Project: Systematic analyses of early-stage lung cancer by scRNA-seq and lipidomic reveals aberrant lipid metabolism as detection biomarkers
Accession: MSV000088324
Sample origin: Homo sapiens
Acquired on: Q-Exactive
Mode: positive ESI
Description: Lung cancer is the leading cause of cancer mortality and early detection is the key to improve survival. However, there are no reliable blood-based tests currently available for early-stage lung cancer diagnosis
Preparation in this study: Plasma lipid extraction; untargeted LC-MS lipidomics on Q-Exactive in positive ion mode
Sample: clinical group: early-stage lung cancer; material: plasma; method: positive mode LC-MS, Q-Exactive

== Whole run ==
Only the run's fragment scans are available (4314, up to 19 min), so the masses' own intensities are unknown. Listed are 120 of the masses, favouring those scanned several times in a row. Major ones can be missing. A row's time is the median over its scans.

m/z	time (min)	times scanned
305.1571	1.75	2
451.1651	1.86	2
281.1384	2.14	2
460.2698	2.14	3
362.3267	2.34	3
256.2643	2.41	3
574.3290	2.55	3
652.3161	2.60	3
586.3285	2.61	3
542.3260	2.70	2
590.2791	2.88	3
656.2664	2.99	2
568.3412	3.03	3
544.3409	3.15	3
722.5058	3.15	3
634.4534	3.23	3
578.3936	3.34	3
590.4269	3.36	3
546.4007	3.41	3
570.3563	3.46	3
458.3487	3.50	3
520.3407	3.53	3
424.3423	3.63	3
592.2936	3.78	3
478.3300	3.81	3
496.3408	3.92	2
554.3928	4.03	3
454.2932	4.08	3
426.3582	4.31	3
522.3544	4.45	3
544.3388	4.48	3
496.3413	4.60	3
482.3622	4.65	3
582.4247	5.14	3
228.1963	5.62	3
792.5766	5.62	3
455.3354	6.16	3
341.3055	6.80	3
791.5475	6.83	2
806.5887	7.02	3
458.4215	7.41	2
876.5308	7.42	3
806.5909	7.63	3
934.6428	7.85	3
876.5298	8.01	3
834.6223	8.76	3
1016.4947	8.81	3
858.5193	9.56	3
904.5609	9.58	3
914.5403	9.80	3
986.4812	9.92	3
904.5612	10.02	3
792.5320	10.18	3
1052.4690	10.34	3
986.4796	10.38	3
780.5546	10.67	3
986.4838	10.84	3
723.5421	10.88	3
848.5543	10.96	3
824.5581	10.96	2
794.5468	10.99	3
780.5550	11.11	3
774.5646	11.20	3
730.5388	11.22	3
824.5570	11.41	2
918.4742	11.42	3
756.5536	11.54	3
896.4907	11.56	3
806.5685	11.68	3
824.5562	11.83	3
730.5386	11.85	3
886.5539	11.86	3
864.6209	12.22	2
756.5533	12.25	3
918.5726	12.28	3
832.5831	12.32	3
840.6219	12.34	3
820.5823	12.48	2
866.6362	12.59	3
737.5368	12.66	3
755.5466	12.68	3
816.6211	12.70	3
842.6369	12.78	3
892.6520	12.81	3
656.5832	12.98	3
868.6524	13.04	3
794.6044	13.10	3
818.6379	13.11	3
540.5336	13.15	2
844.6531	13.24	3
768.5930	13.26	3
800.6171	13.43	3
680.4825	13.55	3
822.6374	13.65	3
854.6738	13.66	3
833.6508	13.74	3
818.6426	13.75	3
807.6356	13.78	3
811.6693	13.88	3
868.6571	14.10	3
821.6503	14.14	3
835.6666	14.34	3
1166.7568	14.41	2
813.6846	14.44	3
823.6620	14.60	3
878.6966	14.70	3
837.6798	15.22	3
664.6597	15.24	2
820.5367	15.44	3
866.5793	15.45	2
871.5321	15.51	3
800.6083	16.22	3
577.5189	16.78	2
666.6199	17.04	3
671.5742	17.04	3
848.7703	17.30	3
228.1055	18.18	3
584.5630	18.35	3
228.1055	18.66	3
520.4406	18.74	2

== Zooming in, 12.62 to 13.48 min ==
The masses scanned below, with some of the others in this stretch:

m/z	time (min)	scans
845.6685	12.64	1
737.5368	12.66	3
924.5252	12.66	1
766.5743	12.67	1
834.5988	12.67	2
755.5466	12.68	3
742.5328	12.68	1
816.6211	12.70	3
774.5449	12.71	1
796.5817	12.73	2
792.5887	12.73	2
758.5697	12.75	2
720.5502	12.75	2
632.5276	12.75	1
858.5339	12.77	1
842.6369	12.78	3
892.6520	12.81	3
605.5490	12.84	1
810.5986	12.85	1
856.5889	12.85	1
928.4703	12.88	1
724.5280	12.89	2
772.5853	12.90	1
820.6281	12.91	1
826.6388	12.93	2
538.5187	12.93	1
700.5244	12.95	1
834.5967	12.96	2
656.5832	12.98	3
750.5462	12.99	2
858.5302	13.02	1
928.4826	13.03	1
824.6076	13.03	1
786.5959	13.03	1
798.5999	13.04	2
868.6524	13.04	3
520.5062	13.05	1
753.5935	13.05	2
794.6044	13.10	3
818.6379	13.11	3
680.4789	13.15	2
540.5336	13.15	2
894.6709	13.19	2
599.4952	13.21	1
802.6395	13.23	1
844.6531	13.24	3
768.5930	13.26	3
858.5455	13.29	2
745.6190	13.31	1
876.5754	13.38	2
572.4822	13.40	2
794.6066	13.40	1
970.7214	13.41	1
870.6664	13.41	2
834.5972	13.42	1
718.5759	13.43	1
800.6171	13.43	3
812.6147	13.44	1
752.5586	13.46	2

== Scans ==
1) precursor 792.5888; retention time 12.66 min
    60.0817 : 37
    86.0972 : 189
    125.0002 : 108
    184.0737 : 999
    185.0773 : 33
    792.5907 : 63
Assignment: Lipid: PC O-38:6 (C46H82NO7P, [M+H]+).
Fragment ions: 86.0972 = C5H12N+; 125.0002 = C2H6O4P+; 184.0737 = C5H15NO4P+; 792.5907 = precursor

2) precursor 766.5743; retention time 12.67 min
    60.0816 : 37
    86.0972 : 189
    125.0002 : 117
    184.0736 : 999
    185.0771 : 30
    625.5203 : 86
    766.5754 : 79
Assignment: ether phosphatidylcholine; PC O-36:5; C44H80NO7P; [M+H]+. Sum composition; the individual chains are not resolved.
Fragment ions: 86.0972 = C5H12N+; 125.0002 = C2H6O4P+; 184.0736 = C5H15NO4P+; 766.5754 = precursor

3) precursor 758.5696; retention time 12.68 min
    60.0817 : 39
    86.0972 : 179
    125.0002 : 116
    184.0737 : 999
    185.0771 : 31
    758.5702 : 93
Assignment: Level 3: PC 34:2 | C42H80NO8P | [M+H]+.
Fragment ions: 86.0972 = C5H12N+; 125.0002 = C2H6O4P+; 184.0737 = C5H15NO4P+; 758.5702 = precursor

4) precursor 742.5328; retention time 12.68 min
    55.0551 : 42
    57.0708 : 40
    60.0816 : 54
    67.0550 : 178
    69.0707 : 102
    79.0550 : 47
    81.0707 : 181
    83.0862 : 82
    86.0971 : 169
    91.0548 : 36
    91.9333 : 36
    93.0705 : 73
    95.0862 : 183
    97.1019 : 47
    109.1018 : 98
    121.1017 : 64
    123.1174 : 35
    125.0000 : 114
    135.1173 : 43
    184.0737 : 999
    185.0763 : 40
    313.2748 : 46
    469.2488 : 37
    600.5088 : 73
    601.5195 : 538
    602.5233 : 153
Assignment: Composition C39H78NNaO8P+; not identified further. Class: Glycerophospholipids. Another ion of the same compound would help confirm this.
Fragment ions: 55.0551 = C4H7+; 60.0816 = C3H10N+; 67.0550 = C5H7+; 69.0707 = C5H9+; 79.0550 = C6H7+; 81.0707 = C6H9+; 83.0862 = C6H11+; 86.0971 = C5H12N+; 93.0705 = C7H9+; 95.0862 = C7H11+; 97.1019 = C7H13+; 109.1018 = C8H13+; 121.1017 = C9H13+; 135.1173 = C10H15+; 313.2748 = C19H37O3+; 600.5088 = C33H72NNaO4P+; 601.5195 = C37H70NaO4+

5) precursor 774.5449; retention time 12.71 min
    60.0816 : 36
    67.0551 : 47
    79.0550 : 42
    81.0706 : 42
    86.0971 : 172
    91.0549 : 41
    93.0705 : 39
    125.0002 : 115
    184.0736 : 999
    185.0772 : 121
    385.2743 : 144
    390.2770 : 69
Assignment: Composition C45H77NO7P+; not identified further. Class: Glycerophospholipids.
Fragment ions: 67.0551 = C5H7+; 79.0550 = C6H7+; 81.0706 = C6H9+; 86.0971 = C5H12N+; 91.0549 = C7H7+; 125.0002 = C2H6O4P+; 184.0736 = C5H15NO4P+; 390.2770 = C20H41NO4P+

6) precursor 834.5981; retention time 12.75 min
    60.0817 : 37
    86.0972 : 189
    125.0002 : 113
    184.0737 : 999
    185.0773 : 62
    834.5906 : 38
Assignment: phosphatidylcholine; PC 40:6; C48H84NO8P; [M+H]+. Sum composition; the individual chains are not resolved.
Fragment ions: 86.0972 = C5H12N+; 125.0002 = C2H6O4P+; 184.0737 = C5H15NO4P+

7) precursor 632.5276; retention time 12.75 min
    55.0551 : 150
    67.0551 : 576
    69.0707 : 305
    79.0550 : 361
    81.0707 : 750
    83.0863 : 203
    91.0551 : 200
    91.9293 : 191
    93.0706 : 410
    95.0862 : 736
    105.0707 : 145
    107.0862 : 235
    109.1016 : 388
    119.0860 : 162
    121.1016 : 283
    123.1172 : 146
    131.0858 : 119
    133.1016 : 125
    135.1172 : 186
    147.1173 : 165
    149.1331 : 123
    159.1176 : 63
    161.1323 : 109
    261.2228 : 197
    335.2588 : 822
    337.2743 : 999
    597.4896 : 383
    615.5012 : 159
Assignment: diacylglycerol; DG 18:2_18:3; C39H66O5; [M+NH4]+.
Fragment ions: 55.0551 = C4H7+; 67.0551 = C5H7+; 69.0707 = C5H9+; 79.0550 = C6H7+; 81.0707 = C6H9+; 83.0863 = C6H11+; 91.0551 = C7H7+; 93.0706 = C7H9+; 95.0862 = C7H11+; 105.0707 = C8H9+; 107.0862 = C8H11+; 109.1016 = C8H13+; 119.0860 = C9H11+; 121.1016 = C9H13+; 123.1172 = C9H15+; 131.0858 = C10H11+; 133.1016 = C10H13+; 135.1172 = C10H15+; 147.1173 = C11H15+; 149.1331 = C11H17+; 159.1176 = C12H15+; 161.1323 = C12H17+; 261.2228 = C18H29O+; 335.2588 = C21H35O3+; 337.2743 = C21H37O3+; 597.4896 = C39H65O4+ (H2O + NH3 lost); 615.5012 = C39H67O5+ (NH3 lost)

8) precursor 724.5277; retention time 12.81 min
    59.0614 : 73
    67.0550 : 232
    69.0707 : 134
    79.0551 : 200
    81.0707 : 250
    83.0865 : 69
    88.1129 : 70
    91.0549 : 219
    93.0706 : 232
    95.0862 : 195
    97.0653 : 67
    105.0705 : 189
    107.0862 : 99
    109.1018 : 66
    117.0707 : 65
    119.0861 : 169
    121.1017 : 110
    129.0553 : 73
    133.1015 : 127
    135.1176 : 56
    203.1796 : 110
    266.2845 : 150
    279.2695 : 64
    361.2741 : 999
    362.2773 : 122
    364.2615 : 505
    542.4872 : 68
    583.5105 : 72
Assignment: [M+H]+ of PE O-36:5, C41H74NO7P.
Fragment ions: 67.0550 = C5H7+; 69.0707 = C5H9+; 79.0551 = C6H7+; 81.0707 = C6H9+; 83.0865 = C6H11+; 88.1129 = C5H14N+; 91.0549 = C7H7+; 93.0706 = C7H9+; 95.0862 = C7H11+; 97.0653 = C6H9O+; 105.0705 = C8H9+; 107.0862 = C8H11+; 109.1018 = C8H13+; 117.0707 = C9H9+; 119.0861 = C9H11+; 121.1017 = C9H13+; 129.0553 = C6H9O3+; 133.1015 = C10H13+; 135.1176 = C10H15+; 203.1796 = C15H23+; 266.2845 = C18H36N+; 279.2695 = C19H35O+; 361.2741 = C23H37O3+; 364.2615 = C18H39NO4P+; 583.5105 = C39H67O3+

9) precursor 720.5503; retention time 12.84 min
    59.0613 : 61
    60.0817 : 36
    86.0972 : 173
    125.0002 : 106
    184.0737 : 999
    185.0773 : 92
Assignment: Fragments are those of a phosphatidylcholine. Mass fits PC 31:0, C39H78NO8P, as [M+H]+.
Fragment ions: 86.0972 = C5H12N+; 125.0002 = C2H6O4P+; 184.0737 = C5H15NO4P+

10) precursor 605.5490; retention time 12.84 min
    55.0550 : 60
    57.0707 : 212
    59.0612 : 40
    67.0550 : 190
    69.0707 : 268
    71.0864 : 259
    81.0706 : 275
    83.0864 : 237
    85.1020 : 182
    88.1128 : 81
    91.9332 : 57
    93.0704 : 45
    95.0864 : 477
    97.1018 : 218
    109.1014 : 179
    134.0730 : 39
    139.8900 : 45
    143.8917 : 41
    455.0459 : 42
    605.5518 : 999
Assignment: Likely formula C39H74O5 ([M+H-H2O]+, ion C39H73O4+). Class: Glycerolipids.
Fragment ions: 55.0550 = C4H7+; 57.0707 = C4H9+; 67.0550 = C5H7+; 69.0707 = C5H9+; 71.0864 = C5H11+; 81.0706 = C6H9+; 83.0864 = C6H11+; 85.1020 = C6H13+; 93.0704 = C7H9+; 95.0864 = C7H11+; 97.1018 = C7H13+; 109.1014 = C8H13+; 605.5518 = precursor

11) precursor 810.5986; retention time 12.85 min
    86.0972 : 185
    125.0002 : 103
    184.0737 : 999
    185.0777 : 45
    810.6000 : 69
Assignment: PC 38:4, C46H84NO8P, [M+H]+; phosphatidylcholine by its class-specific fragments.
Fragment ions: 86.0972 = C5H12N+; 125.0002 = C2H6O4P+; 184.0737 = C5H15NO4P+; 810.6000 = precursor

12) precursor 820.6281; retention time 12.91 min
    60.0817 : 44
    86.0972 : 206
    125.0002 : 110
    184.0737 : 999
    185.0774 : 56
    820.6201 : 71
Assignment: Likely formula C48H86NO7P ([M+H]+, ion C48H87NO7P+). Class: Glycerophospholipids.
Fragment ions: 60.0817 = C3H10N+; 86.0972 = C5H12N+; 125.0002 = C2H6O4P+; 184.0737 = C5H15NO4P+; 820.6201 = precursor

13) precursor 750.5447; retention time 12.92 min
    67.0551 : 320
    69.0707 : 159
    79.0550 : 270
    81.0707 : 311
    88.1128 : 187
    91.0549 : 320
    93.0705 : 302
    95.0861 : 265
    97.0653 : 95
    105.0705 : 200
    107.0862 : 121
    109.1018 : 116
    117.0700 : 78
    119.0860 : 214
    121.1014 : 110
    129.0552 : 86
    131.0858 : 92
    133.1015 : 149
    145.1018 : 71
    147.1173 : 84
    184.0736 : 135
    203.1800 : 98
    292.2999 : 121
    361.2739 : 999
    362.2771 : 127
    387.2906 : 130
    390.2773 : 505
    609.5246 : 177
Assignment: Composition C43H77NO7P+; not identified further. Class: Glycerophospholipids.
Fragment ions: 67.0551 = C5H7+; 69.0707 = C5H9+; 79.0550 = C6H7+; 81.0707 = C6H9+; 88.1128 = C5H14N+; 91.0549 = C7H7+; 93.0705 = C7H9+; 95.0861 = C7H11+; 97.0653 = C6H9O+; 105.0705 = C8H9+; 107.0862 = C8H11+; 109.1018 = C8H13+; 117.0700 = C9H9+; 119.0860 = C9H11+; 121.1014 = C9H13+; 129.0552 = C6H9O3+; 131.0858 = C10H11+; 133.1015 = C10H13+; 145.1018 = C11H13+; 147.1173 = C11H15+; 184.0736 = C5H15NO4P+; 203.1800 = C15H23+; 292.2999 = C20H38N+; 361.2739 = C23H37O3+; 387.2906 = C25H39O3+; 390.2773 = C20H41NO4P+

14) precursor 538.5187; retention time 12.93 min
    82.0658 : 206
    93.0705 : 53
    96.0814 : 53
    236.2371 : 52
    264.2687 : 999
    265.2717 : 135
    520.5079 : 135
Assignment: Level 3: Cer 18:1;O2/16:0 | C34H67NO3 | [M+H]+. Double-bond positions are not determined.
Fragment ions: 82.0658 = C5H8N+; 93.0705 = C7H9+; 96.0814 = C6H10N+; 236.2371 = C16H30N+; 264.2687 = C18H34N+

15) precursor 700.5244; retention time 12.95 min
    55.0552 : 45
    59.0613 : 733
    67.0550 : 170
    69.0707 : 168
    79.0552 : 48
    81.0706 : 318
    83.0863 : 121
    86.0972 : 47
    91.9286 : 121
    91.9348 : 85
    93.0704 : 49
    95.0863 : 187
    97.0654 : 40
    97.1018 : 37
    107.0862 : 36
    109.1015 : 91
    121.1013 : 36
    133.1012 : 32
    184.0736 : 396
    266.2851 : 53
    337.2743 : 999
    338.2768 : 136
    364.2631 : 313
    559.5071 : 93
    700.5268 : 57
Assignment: Composition C39H75NO7P+; not identified further. Class: Glycerophospholipids.
Fragment ions: 55.0552 = C4H7+; 67.0550 = C5H7+; 69.0707 = C5H9+; 79.0552 = C6H7+; 81.0706 = C6H9+; 83.0863 = C6H11+; 86.0972 = C5H12N+; 93.0704 = C7H9+; 95.0863 = C7H11+; 109.1015 = C8H13+; 184.0736 = C5H15NO4P+; 266.2851 = C18H36N+; 337.2743 = C21H37O3+; 700.5268 = precursor

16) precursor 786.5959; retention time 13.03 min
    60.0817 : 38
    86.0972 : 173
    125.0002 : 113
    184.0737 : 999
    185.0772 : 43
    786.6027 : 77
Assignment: Composition C44H85NO8P+; not identified further. Class: Glycerophospholipids.
Fragment ions: 86.0972 = C5H12N+; 125.0002 = C2H6O4P+; 184.0737 = C5H15NO4P+; 786.6027 = precursor

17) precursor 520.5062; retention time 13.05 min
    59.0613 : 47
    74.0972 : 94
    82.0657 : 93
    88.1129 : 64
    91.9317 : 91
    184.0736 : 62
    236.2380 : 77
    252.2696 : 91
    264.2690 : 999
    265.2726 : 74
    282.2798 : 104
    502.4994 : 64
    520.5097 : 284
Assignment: Composition C34H66NO2+; not identified further. Class: Sphingolipids.
Fragment ions: 74.0972 = C4H12N+; 82.0657 = C5H8N+; 88.1129 = C5H14N+; 236.2380 = C16H30N+; 252.2696 = C17H34N+; 264.2690 = C18H34N+; 282.2798 = C18H36NO+; 502.4994 = C34H64NO+ (H2O lost); 520.5097 = precursor

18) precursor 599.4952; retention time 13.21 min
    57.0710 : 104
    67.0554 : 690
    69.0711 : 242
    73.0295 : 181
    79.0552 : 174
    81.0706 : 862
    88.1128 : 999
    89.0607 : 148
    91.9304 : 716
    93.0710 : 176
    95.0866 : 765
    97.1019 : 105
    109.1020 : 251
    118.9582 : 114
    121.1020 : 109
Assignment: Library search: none. No formula scored well. Low-mass fragments fit 121.1020 C9H13+, 109.1020 C8H13+, 97.1019 C7H13+, 95.0866 C7H11+, 93.0710 C7H9+, 89.0607 C4H9O2+, 88.1128 C5H14N+, 81.0706 C6H9+, 79.0552 C6H7+, 73.0295 C3H5O2+, 69.0711 C5H9+, 67.0554 C5H7+, 57.0710 C4H9+.

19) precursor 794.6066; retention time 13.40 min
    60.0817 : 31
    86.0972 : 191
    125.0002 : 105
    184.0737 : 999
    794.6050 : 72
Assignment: Level 3: PC O-38:5 | C46H84NO7P | [M+H]+. Sum composition; the individual chains are not resolved.
Fragment ions: 86.0972 = C5H12N+; 125.0002 = C2H6O4P+; 184.0737 = C5H15NO4P+; 794.6050 = precursor

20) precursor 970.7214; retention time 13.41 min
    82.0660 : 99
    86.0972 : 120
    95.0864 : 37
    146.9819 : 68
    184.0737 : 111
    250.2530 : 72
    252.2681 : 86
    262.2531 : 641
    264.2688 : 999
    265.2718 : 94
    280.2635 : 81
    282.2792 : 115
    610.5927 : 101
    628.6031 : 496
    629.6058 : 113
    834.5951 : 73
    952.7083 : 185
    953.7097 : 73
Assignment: Likely formula C54H99NO13 ([M+H]+, ion C54H100NO13+). Class: Sphingolipids.
Fragment ions: 82.0660 = C5H8N+; 86.0972 = C5H12N+; 250.2530 = C17H32N+; 262.2531 = C18H32N+; 264.2688 = C18H34N+; 280.2635 = C18H34NO+; 282.2792 = C18H36NO+; 834.5951 = C44H84NO13+; 952.7083 = C54H98NO12+ (H2O lost)

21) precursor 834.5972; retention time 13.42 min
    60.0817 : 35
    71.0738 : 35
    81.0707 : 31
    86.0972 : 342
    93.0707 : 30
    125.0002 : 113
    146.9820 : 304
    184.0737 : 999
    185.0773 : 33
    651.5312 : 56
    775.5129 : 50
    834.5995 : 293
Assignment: [M+H]+ of PC 40:6, C48H84NO8P.
Fragment ions: 86.0972 = C5H12N+; 125.0002 = C2H6O4P+; 184.0737 = C5H15NO4P+; 834.5995 = precursor

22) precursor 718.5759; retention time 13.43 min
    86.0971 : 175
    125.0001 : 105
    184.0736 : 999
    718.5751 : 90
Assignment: Level 3: PC O-32:1 | C40H80NO7P | [M+H]+.
Fragment ions: 86.0971 = C5H12N+; 125.0001 = C2H6O4P+; 184.0736 = C5H15NO4P+; 718.5751 = precursor

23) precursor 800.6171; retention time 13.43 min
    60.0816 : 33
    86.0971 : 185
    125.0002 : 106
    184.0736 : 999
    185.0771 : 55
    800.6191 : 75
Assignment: Composition C45H87NO8P+; not identified further. Class: Glycerophospholipids.
Fragment ions: 86.0971 = C5H12N+; 125.0002 = C2H6O4P+; 184.0736 = C5H15NO4P+; 800.6191 = precursor

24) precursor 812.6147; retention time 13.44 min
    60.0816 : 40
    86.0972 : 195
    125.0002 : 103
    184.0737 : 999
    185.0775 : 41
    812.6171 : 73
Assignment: phosphatidylcholine; PC 38:3; C46H86NO8P; [M+H]+. Only the total of carbons and double bonds is known.
Fragment ions: 60.0816 = C3H10N+; 86.0972 = C5H12N+; 125.0002 = C2H6O4P+; 184.0737 = C5H15NO4P+; 812.6171 = precursor

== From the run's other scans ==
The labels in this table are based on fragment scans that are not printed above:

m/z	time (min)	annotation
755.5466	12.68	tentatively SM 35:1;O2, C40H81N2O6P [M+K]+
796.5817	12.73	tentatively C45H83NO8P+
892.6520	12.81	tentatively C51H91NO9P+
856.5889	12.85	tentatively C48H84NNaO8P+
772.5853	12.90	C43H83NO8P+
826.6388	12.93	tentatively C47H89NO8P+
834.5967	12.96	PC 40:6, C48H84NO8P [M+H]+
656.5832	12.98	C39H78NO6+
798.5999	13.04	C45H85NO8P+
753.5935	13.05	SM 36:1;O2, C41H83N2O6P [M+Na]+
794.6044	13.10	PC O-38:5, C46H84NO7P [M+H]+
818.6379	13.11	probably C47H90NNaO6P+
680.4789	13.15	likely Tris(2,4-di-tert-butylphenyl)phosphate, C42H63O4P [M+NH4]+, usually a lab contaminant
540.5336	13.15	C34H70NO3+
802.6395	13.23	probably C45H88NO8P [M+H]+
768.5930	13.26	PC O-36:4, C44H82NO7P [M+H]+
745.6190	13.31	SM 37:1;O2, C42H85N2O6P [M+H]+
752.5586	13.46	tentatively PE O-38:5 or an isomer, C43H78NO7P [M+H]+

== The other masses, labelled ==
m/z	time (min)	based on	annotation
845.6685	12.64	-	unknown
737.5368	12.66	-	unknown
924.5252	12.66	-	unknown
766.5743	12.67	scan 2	PC O-36:5, C44H80NO7P [M+H]+
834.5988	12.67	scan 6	PC 40:6, C48H84NO8P [M+H]+
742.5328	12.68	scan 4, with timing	probably [M+Na]+ of the molecule that gives 720.5502 (PC 31:0)
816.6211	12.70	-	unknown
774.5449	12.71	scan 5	C45H77NO7P+
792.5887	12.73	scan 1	PC O-38:6, C46H82NO7P [M+H]+
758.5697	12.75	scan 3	PC 34:2, C42H80NO8P [M+H]+
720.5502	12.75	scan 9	PC 31:0, C39H78NO8P [M+H]+
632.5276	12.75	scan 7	DG 18:2_18:3, C39H66O5 [M+NH4]+
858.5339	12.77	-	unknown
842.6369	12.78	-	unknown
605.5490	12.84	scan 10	probably C39H74O5 [M+H-H2O]+
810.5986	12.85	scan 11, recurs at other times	PC 38:4, C46H84NO8P [M+H]+ (perhaps background, or a peak's tail)
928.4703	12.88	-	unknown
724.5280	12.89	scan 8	PE O-36:5, C41H74NO7P [M+H]+
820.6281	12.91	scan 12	probably C48H86NO7P [M+H]+
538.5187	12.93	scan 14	Cer 18:1;O2/16:0, C34H67NO3 [M+H]+
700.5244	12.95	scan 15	C39H75NO7P+
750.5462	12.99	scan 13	C43H77NO7P+
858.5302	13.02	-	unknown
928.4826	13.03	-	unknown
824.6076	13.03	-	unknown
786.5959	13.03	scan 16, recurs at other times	C44H85NO8P+ (perhaps background, or a peak's tail)
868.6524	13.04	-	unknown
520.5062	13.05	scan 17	C34H66NO2+
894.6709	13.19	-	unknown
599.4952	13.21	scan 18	unknown
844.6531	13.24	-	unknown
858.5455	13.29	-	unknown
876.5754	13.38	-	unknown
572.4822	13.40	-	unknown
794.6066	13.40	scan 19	PC O-38:5, C46H84NO7P [M+H]+
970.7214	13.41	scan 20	probably C54H99NO13 [M+H]+
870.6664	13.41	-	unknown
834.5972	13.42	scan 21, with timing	PC 40:6, C48H84NO8P [M+H]+, though it may just be [M+Na]+ of the molecule that gives 812.6147 (PC 38:3)
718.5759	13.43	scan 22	PC O-32:1, C40H80NO7P [M+H]+
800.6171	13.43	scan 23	C45H87NO8P+
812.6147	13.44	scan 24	PC 38:3, C46H86NO8P [M+H]+

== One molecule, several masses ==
- At 12.75 min, 2 masses probably come from one molecule, PC 31:0 (C39H78NO8P): 720.5502 [M+H]+ and 742.5328 [M+Na]+.